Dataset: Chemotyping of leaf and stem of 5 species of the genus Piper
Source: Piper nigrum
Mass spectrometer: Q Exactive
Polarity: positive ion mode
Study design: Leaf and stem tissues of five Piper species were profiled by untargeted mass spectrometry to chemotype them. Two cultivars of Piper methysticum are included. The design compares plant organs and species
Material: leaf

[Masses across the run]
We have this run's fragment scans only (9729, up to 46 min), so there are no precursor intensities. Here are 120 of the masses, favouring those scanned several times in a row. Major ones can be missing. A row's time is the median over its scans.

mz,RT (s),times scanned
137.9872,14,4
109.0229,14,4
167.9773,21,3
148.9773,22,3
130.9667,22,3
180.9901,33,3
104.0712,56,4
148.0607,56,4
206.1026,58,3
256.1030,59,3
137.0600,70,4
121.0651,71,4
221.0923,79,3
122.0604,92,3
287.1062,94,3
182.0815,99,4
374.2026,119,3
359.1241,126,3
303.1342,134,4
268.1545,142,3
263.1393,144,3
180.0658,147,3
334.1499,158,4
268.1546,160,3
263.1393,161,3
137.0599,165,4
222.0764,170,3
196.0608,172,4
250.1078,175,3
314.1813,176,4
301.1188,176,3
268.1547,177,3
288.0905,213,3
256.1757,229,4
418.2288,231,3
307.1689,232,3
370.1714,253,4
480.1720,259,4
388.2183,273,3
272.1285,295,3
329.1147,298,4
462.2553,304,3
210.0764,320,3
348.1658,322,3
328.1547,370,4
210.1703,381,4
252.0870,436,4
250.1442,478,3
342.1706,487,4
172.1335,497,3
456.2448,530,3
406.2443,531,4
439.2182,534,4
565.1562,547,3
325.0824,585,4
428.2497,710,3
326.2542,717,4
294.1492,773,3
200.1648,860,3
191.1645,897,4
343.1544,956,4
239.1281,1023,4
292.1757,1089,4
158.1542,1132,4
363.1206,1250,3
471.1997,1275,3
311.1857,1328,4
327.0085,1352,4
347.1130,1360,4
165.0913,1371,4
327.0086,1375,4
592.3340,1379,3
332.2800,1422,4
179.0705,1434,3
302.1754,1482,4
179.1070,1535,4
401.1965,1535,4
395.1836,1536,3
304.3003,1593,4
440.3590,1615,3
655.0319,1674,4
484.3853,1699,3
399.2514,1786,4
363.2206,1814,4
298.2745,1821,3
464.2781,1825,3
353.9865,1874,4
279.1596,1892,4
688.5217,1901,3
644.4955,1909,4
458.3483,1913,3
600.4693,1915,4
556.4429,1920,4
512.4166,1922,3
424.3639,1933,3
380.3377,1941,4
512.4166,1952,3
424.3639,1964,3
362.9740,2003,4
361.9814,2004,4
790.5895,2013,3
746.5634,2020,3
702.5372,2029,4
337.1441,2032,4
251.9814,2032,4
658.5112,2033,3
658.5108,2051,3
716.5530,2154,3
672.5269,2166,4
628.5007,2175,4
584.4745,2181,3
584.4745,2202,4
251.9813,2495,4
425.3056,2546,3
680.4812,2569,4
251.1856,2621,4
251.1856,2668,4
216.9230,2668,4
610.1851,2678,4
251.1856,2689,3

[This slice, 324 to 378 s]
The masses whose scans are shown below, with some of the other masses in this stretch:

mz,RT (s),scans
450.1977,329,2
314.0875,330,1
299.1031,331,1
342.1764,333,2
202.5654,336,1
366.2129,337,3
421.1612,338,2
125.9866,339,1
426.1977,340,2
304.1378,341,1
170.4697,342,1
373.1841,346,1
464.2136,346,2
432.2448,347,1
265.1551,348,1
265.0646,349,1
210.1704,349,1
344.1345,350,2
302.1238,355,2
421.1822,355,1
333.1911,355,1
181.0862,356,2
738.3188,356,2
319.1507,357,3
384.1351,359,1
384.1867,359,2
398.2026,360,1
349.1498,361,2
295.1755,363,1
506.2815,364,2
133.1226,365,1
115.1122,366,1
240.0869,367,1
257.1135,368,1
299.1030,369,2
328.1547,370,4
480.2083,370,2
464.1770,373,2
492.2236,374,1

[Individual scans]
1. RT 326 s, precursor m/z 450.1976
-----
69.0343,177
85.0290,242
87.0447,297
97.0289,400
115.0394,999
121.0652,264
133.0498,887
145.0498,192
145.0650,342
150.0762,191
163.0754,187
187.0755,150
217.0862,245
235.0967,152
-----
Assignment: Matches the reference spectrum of osmanthuside H. Formula C19H28O11, ion [M+NH4]+, structure OC1(CO)COC(OCC2OC(OCCc3ccc(O)cc3)C(O)C(O)C2O)C1O. Ambiguous: Darendoside A (OCC1OC(OCCc2ccc(O)cc2)C(OC2OCC(O)(CO)C2O)C(O)C1O) fits too.
Peak formulas, by exact mass: 235.0967 C13H15O4+ | 217.0862 C13H13O3+ | 187.0755 C12H11O2+ | 163.0754 C10H11O2+ | 150.0762 C5H12NO4+ | 145.0650 C10H9O+ | 145.0498 C6H9O4+ | 133.0498 C5H9O4+ | 121.0652 C8H9O+ | 115.0394 C5H7O3+ | 97.0289 C5H5O2+ | 87.0447 C4H7O2+ | 85.0290 C4H5O2+ | 69.0343 C4H5O+

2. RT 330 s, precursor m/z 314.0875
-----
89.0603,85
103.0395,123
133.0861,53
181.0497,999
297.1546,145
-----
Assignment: Level 4: C13H16NO8+.
Peak formulas, by exact mass: 181.0497 C9H9O4+ | 103.0395 C4H7O3+ | 89.0603 C4H9O2+

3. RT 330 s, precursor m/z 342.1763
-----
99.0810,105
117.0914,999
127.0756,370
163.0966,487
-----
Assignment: Ion C13H28NO9+, likely [M+NH4]+ of C13H24O9; structure open. Confidence 0.99. Likely class: Fatty Acyls.
Peak formulas, by exact mass: 163.0966 C7H15O4+ | 127.0756 C7H11O2+ | 117.0914 C6H13O2+ | 99.0810 C6H11O+

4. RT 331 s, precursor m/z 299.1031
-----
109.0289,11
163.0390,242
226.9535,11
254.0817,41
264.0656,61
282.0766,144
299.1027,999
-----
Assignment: Ion formula C16H15N2O4+; adduct and structure open. Confidence 0.99.
Peak formulas, by exact mass: 299.1027 precursor | 282.0766 C16H12NO4+ (loss of NH3) | 264.0656 C16H10NO3+ (loss of H2O + NH3) | 254.0817 C15H12NO3+ (loss of CH3NO) | 163.0390 C9H7O3+ | 109.0289 C6H5O2+
Structure candidates, most likely first: NC(=O)c1ccccc1NC(=O)C=Cc1ccc(O)c(O)c1 as [M+H]+ (in silico) 0.08 | (3-cyanophenyl) (E)-3-(3,4-dihydroxyphenyl)prop-2-enoate, N#Cc1cccc(OC(=O)C=Cc2ccc(O)c(O)c2)c1 as [M+NH4]+ 0.04 | other 0.88

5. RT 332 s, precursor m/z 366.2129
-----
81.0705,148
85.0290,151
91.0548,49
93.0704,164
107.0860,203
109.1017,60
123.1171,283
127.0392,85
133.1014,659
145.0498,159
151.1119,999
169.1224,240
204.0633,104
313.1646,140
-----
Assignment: Ion C16H32NO8+, likely [M+NH4]+ of C16H28O8; structure open. Confidence 0.96.
Peak formulas, by exact mass: 313.1646 C16H25O6+ (loss of 2 H2O + NH3) | 169.1224 C10H17O2+ | 151.1119 C10H15O+ | 145.0498 C6H9O4+ | 133.1014 C10H13+ | 127.0392 C6H7O3+ | 123.1171 C9H15+ | 109.1017 C8H13+ | 107.0860 C8H11+ | 93.0704 C7H9+ | 91.0548 C7H7+ | 85.0290 C4H5O2+ | 81.0705 C6H9+

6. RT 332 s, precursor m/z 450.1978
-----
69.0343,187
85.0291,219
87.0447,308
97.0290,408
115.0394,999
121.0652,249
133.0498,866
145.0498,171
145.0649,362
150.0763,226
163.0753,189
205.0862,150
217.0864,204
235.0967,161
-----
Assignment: Ion formula C19H32NO11+; adduct and structure open. Confidence 1.00. Likely class: Phenols.
Peak formulas, by exact mass: 235.0967 C13H15O4+ | 217.0864 C13H13O3+ | 205.0862 C12H13O3+ | 163.0753 C10H11O2+ | 150.0763 C5H12NO4+ | 145.0649 C10H9O+ | 145.0498 C6H9O4+ | 133.0498 C5H9O4+ | 121.0652 C8H9O+ | 115.0394 C5H7O3+ | 97.0290 C5H5O2+ | 87.0447 C4H7O2+ | 85.0291 C4H5O2+ | 69.0343 C4H5O+

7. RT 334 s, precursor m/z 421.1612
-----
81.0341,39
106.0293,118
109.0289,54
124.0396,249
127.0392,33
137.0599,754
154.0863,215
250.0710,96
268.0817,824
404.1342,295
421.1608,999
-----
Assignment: Ion C20H25N2O8+, likely [M+H]+ of C20H24N2O8; structure open. Confidence 0.94.
Peak formulas, by exact mass: 421.1608 precursor | 404.1342 C20H22NO8+ (loss of NH3) | 268.0817 C12H14NO6+ | 250.0710 C12H12NO5+ | 154.0863 C8H12NO2+ | 137.0599 C8H9O2+ | 127.0392 C6H7O3+ | 124.0396 C6H6NO2+ | 109.0289 C6H5O2+ | 106.0293 C6H4NO+ | 81.0341 C5H5O+

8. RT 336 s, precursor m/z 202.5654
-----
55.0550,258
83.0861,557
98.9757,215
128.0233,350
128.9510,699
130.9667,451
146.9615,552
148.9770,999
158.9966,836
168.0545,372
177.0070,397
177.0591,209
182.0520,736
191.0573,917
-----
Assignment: No confident match or formula.

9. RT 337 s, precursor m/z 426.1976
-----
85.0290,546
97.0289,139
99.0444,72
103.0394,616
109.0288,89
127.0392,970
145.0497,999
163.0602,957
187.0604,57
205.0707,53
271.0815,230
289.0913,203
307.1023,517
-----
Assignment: Ion C17H32NO11+, likely [M+NH4]+ of C17H28O11; structure open. Confidence 0.99.
Peak formulas, by exact mass: 307.1023 C12H19O9+ | 205.0707 C8H13O6+ | 187.0604 C8H11O5+ | 163.0602 C6H11O5+ | 145.0497 C6H9O4+ | 127.0392 C6H7O3+ | 109.0288 C6H5O2+ | 103.0394 C4H7O3+ | 99.0444 C5H7O2+ | 97.0289 C5H5O2+ | 85.0290 C4H5O2+

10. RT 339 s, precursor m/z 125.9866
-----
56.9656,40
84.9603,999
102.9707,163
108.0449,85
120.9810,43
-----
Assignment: Reads as calcium adduct ion (CaC3H4NO2+). Confidence 0.65.

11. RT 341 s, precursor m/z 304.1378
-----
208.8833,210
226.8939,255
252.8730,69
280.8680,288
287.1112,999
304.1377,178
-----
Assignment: Mass differences fit NH3 to 287.1112. Formula candidates: C17H22NO2S+ 0.16.

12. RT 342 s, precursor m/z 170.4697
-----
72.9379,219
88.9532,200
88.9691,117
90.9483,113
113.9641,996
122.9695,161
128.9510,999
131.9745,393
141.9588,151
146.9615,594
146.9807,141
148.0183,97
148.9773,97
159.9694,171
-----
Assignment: Reads as inorganic or metal-containing ion. Confidence 0.80.

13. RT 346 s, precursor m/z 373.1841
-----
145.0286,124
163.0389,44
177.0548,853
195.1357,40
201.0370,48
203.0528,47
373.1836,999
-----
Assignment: Formula candidates: C16H30NaO8+ 0.53; C22H29O3S+ 0.38. If right, neutral C16H30O8, [M+Na]+. Under C16H30NaO8+: peaks explained: 203.0528 C6H12NaO6+, 201.0370 C6H10NaO6+, 195.1357 C10H20NaO2+, 177.0548 C10H9O3+, 163.0389 C9H7O3+, 145.0286 C9H5O2+.

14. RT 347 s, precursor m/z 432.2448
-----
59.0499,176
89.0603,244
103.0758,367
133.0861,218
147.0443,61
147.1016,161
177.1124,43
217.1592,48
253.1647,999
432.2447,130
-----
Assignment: Formula candidates: C17H38NO11+ 0.63. If right, neutral C17H34O11, [M+NH4]+. Under C17H38NO11+: assigned product ions: 253.1647 C11H25O6+, 217.1592 C15H21O+, 177.1124 C8H17O4+, 147.1016 C7H15O3+, 147.0443 C9H7O2+, 133.0861 C6H13O3+, 103.0758 C5H11O2+, 89.0603 C4H9O2+, 59.0499 C3H7O+.

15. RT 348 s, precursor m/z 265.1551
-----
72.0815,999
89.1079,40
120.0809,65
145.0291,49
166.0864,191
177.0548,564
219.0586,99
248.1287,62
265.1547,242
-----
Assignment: Feruloylputrescine, COc1cc(C=CC(=O)NCCCCN)ccc1O; C14H20N2O3, [M+H]+. No standard was run. Confidence 0.93. Likely class: Cinnamic acids and derivatives.
Peak formulas, by exact mass: 265.1547 precursor | 248.1287 C14H18NO3+ (loss of NH3) | 177.0548 C10H9O3+ feruloyl acylium | 166.0864 C9H12NO2+ (loss of C5H9NO) | 145.0291 C9H5O2+ | 120.0809 C8H10N+ | 89.1079 C4H13N2+ (piece *NCCCCN) | 72.0815 C4H10N+ (piece *CCCCN)
Structure candidates for C14H20N2O3 [M+H]+, most likely first: Feruloylputrescine, COc1cc(C=CC(=O)NCCCCN)ccc1O 0.93 | other 0.07

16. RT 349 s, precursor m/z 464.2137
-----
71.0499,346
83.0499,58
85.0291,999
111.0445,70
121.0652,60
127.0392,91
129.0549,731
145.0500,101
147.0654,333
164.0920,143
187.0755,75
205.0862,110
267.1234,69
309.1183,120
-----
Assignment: Ion C20H34NO11+, likely [M+NH4]+ of C20H30O11; structure open. Confidence 0.99. Likely class: Organooxygen compounds.
Peak formulas, by exact mass: 309.1183 C12H21O9+ | 267.1234 C14H19O5+ | 205.0862 C12H13O3+ | 187.0755 C12H11O2+ | 164.0920 C6H14NO4+ | 147.0654 C6H11O4+ | 145.0500 C6H9O4+ | 129.0549 C6H9O3+ | 127.0392 C6H7O3+ | 121.0652 C8H9O+ | 111.0445 C6H7O2+ | 85.0291 C4H5O2+ | 83.0499 C5H7O+ | 71.0499 C4H7O+
Structure candidates for C20H30O11 [M+NH4]+, most likely first: crosatoside B, CC1OC(OC2C(OCCc3ccc(O)cc3)OC(CO)C(O)C2O)C(O)C(O)C1O 0.08 | CC1OC(OCC2OC(Oc3ccc(CCO)cc3)C(O)C(O)C2O)C(O)C(O)C1O 0.07 | CC1OC(OCC2OC(OCCc3ccc(O)cc3)C(O)C(O)C2O)C(O)C(O)C1O 0.05 | other 0.80

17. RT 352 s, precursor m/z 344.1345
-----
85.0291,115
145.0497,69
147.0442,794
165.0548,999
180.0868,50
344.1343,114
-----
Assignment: Ion C15H22NO8+, likely [M+NH4]+ of C15H18O8; structure open. Confidence 1.00. Likely class: Organooxygen compounds.
Peak formulas, by exact mass: 344.1343 precursor | 180.0868 C6H14NO5+ | 165.0548 C9H9O3+ | 147.0442 C9H7O2+ | 145.0497 C6H9O4+ | 85.0291 C4H5O2+

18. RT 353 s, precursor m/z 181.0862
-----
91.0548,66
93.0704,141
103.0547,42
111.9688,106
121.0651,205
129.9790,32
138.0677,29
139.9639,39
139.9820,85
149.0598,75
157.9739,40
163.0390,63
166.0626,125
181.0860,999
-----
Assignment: Ion formula C10H13O3+; adduct and structure open. Confidence 1.00.
Peak formulas, by exact mass: 181.0860 precursor | 166.0626 C9H10O3+• | 149.0598 C9H9O2+ (loss of CH4O) | 138.0677 C8H10O2+• | 121.0651 C8H9O+ (loss of C2H4O2) | 103.0547 C8H7+ (loss of C2H6O3) | 93.0704 C7H9+ (loss of C3H4O3) | 91.0548 C7H7+ (loss of C3H6O3)
Structure candidates for C10H14O4 [M+H-H2O]+, most likely first: 1-(4-hydroxy-3,5-dimethoxyphenyl)ethanol, COc1cc(C(C)O)cc(OC)c1O 0.18 | 4-(2-hydroxyethyl)-2,6-dimethoxyphenol, COc1cc(CCO)cc(OC)c1O 0.04 | other 0.78

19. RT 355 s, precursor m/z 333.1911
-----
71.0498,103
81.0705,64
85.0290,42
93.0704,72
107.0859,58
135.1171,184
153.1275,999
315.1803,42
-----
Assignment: Ion C16H29O7+, likely [M+H]+ of C16H28O7; structure open. Confidence 0.84.
Peak formulas, by exact mass: 315.1803 C16H27O6+ (loss of H2O) | 153.1275 C10H17O+ | 135.1171 C10H15+ | 107.0859 C8H11+ | 93.0704 C7H9+ | 85.0290 C4H5O2+ | 81.0705 C6H9+ | 71.0498 C4H7O+

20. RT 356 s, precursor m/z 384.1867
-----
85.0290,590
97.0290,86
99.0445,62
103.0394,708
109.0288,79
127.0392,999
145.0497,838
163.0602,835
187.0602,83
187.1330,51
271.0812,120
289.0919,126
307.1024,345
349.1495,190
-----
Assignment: Ion C15H30NO10+, likely [M+NH4]+ of C15H26O10; structure open. Confidence 1.00. Likely class: Saccharolipids.
Peak formulas, by exact mass: 349.1495 C15H25O9+ (loss of H2O + NH3) | 307.1024 C12H19O9+ | 289.0919 C12H17O8+ | 271.0812 C12H15O7+ | 187.1330 C10H19O3+ | 187.0602 C8H11O5+ | 163.0602 C6H11O5+ | 145.0497 C6H9O4+ | 127.0392 C6H7O3+ | 109.0288 C6H5O2+ | 103.0394 C4H7O3+ | 99.0445 C5H7O2+ | 97.0290 C5H5O2+ | 85.0290 C4H5O2+
Structure candidates for C15H26O10 [M+NH4]+, most likely first: CC(C)OC1OC(COC(=O)CC(C)(O)CC(=O)O)C(O)C(O)C1O 0.19 | CC(C)OC1OC(CO)C(OC(=O)CC(C)(O)CC(=O)O)C(O)C1O 0.13 | other 0.68

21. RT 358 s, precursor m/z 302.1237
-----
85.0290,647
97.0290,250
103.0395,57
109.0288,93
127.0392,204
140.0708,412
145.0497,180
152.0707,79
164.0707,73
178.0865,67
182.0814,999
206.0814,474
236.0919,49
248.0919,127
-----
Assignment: Ion C13H20NO7+, likely [M+H]+ of C13H19NO7; structure open. Confidence 0.95.
Peak formulas, by exact mass: 248.0919 C13H14NO4+ (loss of 3 H2O) | 236.0919 C12H14NO4+ | 206.0814 C11H12NO3+ | 182.0814 C9H12NO3+ | 178.0865 C10H12NO2+ | 164.0707 C9H10NO2+ | 152.0707 C8H10NO2+ | 145.0497 C6H9O4+ | 140.0708 C7H10NO2+ | 127.0392 C6H7O3+ | 109.0288 C6H5O2+ | 103.0395 C4H7O3+ | 97.0290 C5H5O2+ | 85.0290 C4H5O2+
Structure candidates for C13H19NO7 [M+H]+, most likely first: CCC1=C(C)C(=O)N(C2OC(CO)C(O)C(O)C2O)C1=O 0.35 | other 0.65

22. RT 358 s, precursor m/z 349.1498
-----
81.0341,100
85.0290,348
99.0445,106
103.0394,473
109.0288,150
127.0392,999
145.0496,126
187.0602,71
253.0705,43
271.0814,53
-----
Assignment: Appears at about the same time as scan 20, and the two masses fit one molecule, C15H26O10, as [M+NH4]+ there and [M+H-H2O]+ here. So this ion is probably C15H25O9+.
Peak formulas, by exact mass: 271.0814 C12H15O7+ | 253.0705 C12H13O6+ | 187.0602 C8H11O5+ | 145.0496 C6H9O4+ | 127.0392 C6H7O3+ | 109.0288 C6H5O2+ | 103.0394 C4H7O3+ | 99.0445 C5H7O2+ | 85.0290 C4H5O2+ | 81.0341 C5H5O+

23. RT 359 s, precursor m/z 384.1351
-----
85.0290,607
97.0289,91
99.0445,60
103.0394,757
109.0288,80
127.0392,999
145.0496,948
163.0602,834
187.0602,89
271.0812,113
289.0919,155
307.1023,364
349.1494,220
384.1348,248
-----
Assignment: Small ions: 163.0602 C6H11O5+, 145.0496 C6H9O4+, 127.0392 C6H7O3+, 109.0288 C6H5O2+, 103.0394 C4H7O3+, 99.0445 C5H7O2+, 97.0289 C5H5O2+, 85.0290 C4H5O2+. Possible markers: 163.0602 (hexose oxonium).

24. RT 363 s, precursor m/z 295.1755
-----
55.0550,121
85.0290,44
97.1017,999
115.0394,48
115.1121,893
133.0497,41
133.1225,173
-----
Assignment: Ion C13H27O7+, likely [M+H]+ of C13H26O7; structure open. Confidence 0.94. Likely class: Fatty Acyls.
Peak formulas, by exact mass: 133.1225 C7H17O2+ | 133.0497 C5H9O4+ | 115.1121 C7H15O+ | 115.0394 C5H7O3+ | 97.1017 C7H13+ | 85.0290 C4H5O2+ | 55.0550 C4H7+

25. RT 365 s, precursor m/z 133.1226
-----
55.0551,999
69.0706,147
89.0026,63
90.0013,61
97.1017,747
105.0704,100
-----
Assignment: Ion C7H17O2+, likely [M+H]+ of C7H16O2; structure open. Confidence 1.00.
Peak formulas, by exact mass: 97.1017 C7H13+ (loss of 2 H2O) | 69.0706 C5H9+ | 55.0551 C4H7+

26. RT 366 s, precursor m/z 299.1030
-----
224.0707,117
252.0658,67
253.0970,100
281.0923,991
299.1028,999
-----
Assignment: Ion C16H15N2O4+, likely [M+H]+ of C16H14N2O4; structure open. Confidence 0.99. Likely class: Anthracenes.
Peak formulas, by exact mass: 299.1028 precursor | 281.0923 C16H13N2O3+ (loss of H2O) | 253.0970 C15H13N2O2+ (loss of CH2O2) | 252.0658 C15H10NO3+ (loss of CH5NO) | 224.0707 C14H10NO2+ (loss of C2H5NO2)

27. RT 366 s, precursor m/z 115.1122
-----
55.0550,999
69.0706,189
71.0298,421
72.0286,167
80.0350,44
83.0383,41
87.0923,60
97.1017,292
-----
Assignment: Ion C7H15O+, likely [M+H]+ of C7H14O; structure open. Confidence 0.94.
Peak formulas, by exact mass: 97.1017 C7H13+ (loss of H2O) | 69.0706 C5H9+ (loss of C2H6O) | 55.0550 C4H7+ (loss of C3H8O)
Structure candidates for C7H14O [M+H]+, most likely first: 4-Hepten-1-ol, CCC=CCCCO 0.07 | heptan-2-one, CCCCCC(C)=O 0.07 | 4-methylcyclohexan-1-ol, CC1CCC(O)CC1 0.03 | other 0.83

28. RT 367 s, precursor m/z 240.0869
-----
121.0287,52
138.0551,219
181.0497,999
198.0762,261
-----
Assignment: Tentative composition C11H14NO5+. Confidence 0.83.
Peak formulas, by exact mass: 198.0762 C9H12NO4+ (loss of C2H2O) | 181.0497 C9H9O4+ (loss of C2H5NO) | 138.0551 C7H8NO2+ | 121.0287 C7H5O2+

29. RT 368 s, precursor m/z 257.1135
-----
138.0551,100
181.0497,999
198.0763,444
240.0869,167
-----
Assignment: Ion formula C11H17N2O5+; adduct and structure open. Confidence 0.99. Likely class: Carboxylic acids and derivatives.
Peak formulas, by exact mass: 240.0869 C11H14NO5+ (loss of NH3) | 198.0763 C9H12NO4+ (loss of C2H5NO) | 181.0497 C9H9O4+ (loss of C2H8N2O) | 138.0551 C7H8NO2+

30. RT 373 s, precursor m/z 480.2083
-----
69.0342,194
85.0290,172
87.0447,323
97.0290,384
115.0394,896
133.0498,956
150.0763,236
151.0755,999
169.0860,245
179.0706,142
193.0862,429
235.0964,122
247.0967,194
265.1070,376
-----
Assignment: Ion formula C20H34NO12+; adduct and structure open. Confidence 1.00.
Peak formulas, by exact mass: 247.0967 C14H15O4+ | 235.0964 C13H15O4+ | 193.0862 C11H13O3+ | 179.0706 C10H11O3+ | 169.0860 C9H13O3+ | 151.0755 C9H11O2+ | 150.0763 C5H12NO4+ | 133.0498 C5H9O4+ | 115.0394 C5H7O3+ | 97.0290 C5H5O2+ | 87.0447 C4H7O2+ | 85.0290 C4H5O2+ | 69.0342 C4H5O+

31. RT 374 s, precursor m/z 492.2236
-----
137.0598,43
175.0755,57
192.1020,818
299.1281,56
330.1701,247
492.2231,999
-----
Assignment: Ion formula C25H34NO9+; adduct and structure open. Confidence 1.00. Likely class: Isoquinolines and derivatives.
Peak formulas, by exact mass: 492.2231 precursor | 330.1701 C19H24NO4+ | 299.1281 C18H19O4+ | 192.1020 C11H14NO2+ | 175.0755 C11H11O2+ | 137.0598 C8H9O2+

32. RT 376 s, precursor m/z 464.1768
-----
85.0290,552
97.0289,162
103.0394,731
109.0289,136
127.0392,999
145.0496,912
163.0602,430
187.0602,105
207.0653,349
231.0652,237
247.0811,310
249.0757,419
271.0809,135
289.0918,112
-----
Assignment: [M+NH4]+ of C19H26O12; a weak lead is COc1cc(OC2OC(COC(=O)CC(C)(O)CC(=O)O)C(O)C(O)C2O)ccc1O or something close to it. Confidence 0.51.
Peak formulas, by exact mass: 289.0918 C12H17O8+ | 271.0809 C12H15O7+ | 249.0757 C13H13O5+ | 247.0811 C10H15O7+ | 231.0652 C13H11O4+ | 207.0653 C11H11O4+ | 187.0602 C8H11O5+ | 163.0602 C6H11O5+ | 145.0496 C6H9O4+ | 127.0392 C6H7O3+ | 109.0289 C6H5O2+ | 103.0394 C4H7O3+ | 97.0289 C5H5O2+ | 85.0290 C4H5O2+
Structure candidates for C19H26O12 [M+NH4]+, most likely first: COc1cc(OC2OC(COC(=O)CC(C)(O)CC(=O)O)C(O)C(O)C2O)ccc1O 0.28 | other 0.72

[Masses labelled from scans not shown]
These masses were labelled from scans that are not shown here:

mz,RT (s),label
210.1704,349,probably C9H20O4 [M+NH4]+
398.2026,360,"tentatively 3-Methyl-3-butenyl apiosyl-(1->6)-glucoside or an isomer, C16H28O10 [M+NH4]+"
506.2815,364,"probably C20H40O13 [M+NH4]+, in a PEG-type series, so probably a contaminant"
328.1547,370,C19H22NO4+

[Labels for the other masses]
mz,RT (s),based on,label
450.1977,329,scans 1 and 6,"putatively osmanthuside H or an isomer, C19H28O11 [M+NH4]+"
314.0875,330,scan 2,C13H16NO8+
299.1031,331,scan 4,C16H15N2O4+
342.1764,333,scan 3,probably C13H24O9 [M+NH4]+
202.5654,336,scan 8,not assigned
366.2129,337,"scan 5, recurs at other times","probably C16H28O8 [M+NH4]+ (perhaps background, or a peak's tail)"
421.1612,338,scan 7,probably C20H24N2O8 [M+H]+
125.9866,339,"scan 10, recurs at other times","probably a calcium adduct ion (perhaps background, or a peak's tail)"
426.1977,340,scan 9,probably C17H28O11 [M+NH4]+
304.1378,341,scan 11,not assigned
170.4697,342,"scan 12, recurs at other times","probably an inorganic or metal-containing ion (perhaps background, or a peak's tail)"
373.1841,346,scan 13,not assigned
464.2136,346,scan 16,probably C20H30O11 [M+NH4]+
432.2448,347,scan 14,not assigned
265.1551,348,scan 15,"Feruloylputrescine, C14H20N2O3 [M+H]+"
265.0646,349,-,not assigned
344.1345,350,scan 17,probably C15H18O8 [M+NH4]+
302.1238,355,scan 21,probably C13H19NO7 [M+H]+
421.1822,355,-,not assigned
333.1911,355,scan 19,probably C16H28O7 [M+H]+
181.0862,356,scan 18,C10H13O3+
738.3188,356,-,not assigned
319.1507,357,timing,probably [M+NH4]+ of the molecule that gives 302.1238 (C13H19NO7)
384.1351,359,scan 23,not assigned
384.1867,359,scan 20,probably C15H26O10 [M+NH4]+
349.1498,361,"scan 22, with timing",probably [M+H-H2O]+ of the molecule that gives 384.1867 (C15H26O10)
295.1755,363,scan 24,probably C13H26O7 [M+H]+
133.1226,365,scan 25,probably C7H16O2 [M+H]+
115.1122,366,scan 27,probably C7H14O [M+H]+
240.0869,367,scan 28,tentatively C11H14NO5+
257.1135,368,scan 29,C11H17N2O5+
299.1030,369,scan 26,probably C16H14N2O4 [M+H]+
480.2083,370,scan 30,C20H34NO12+
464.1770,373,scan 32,"tentatively COc1cc(OC2OC(COC(=O)CC(C)(O)CC(=O)O)C(O)C(O)C2O)ccc1O or an isomer, C19H26O12 [M+NH4]+"
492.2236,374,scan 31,C25H34NO9+

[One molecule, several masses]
- At 355 s, 2 masses probably come from one molecule, C13H19NO7: 302.1238 [M+H]+ and 319.1507 [M+NH4]+.
- At 359 s, 2 masses probably come from one molecule, C15H26O10: 384.1867 [M+NH4]+ and 349.1498 [M+H-H2O]+.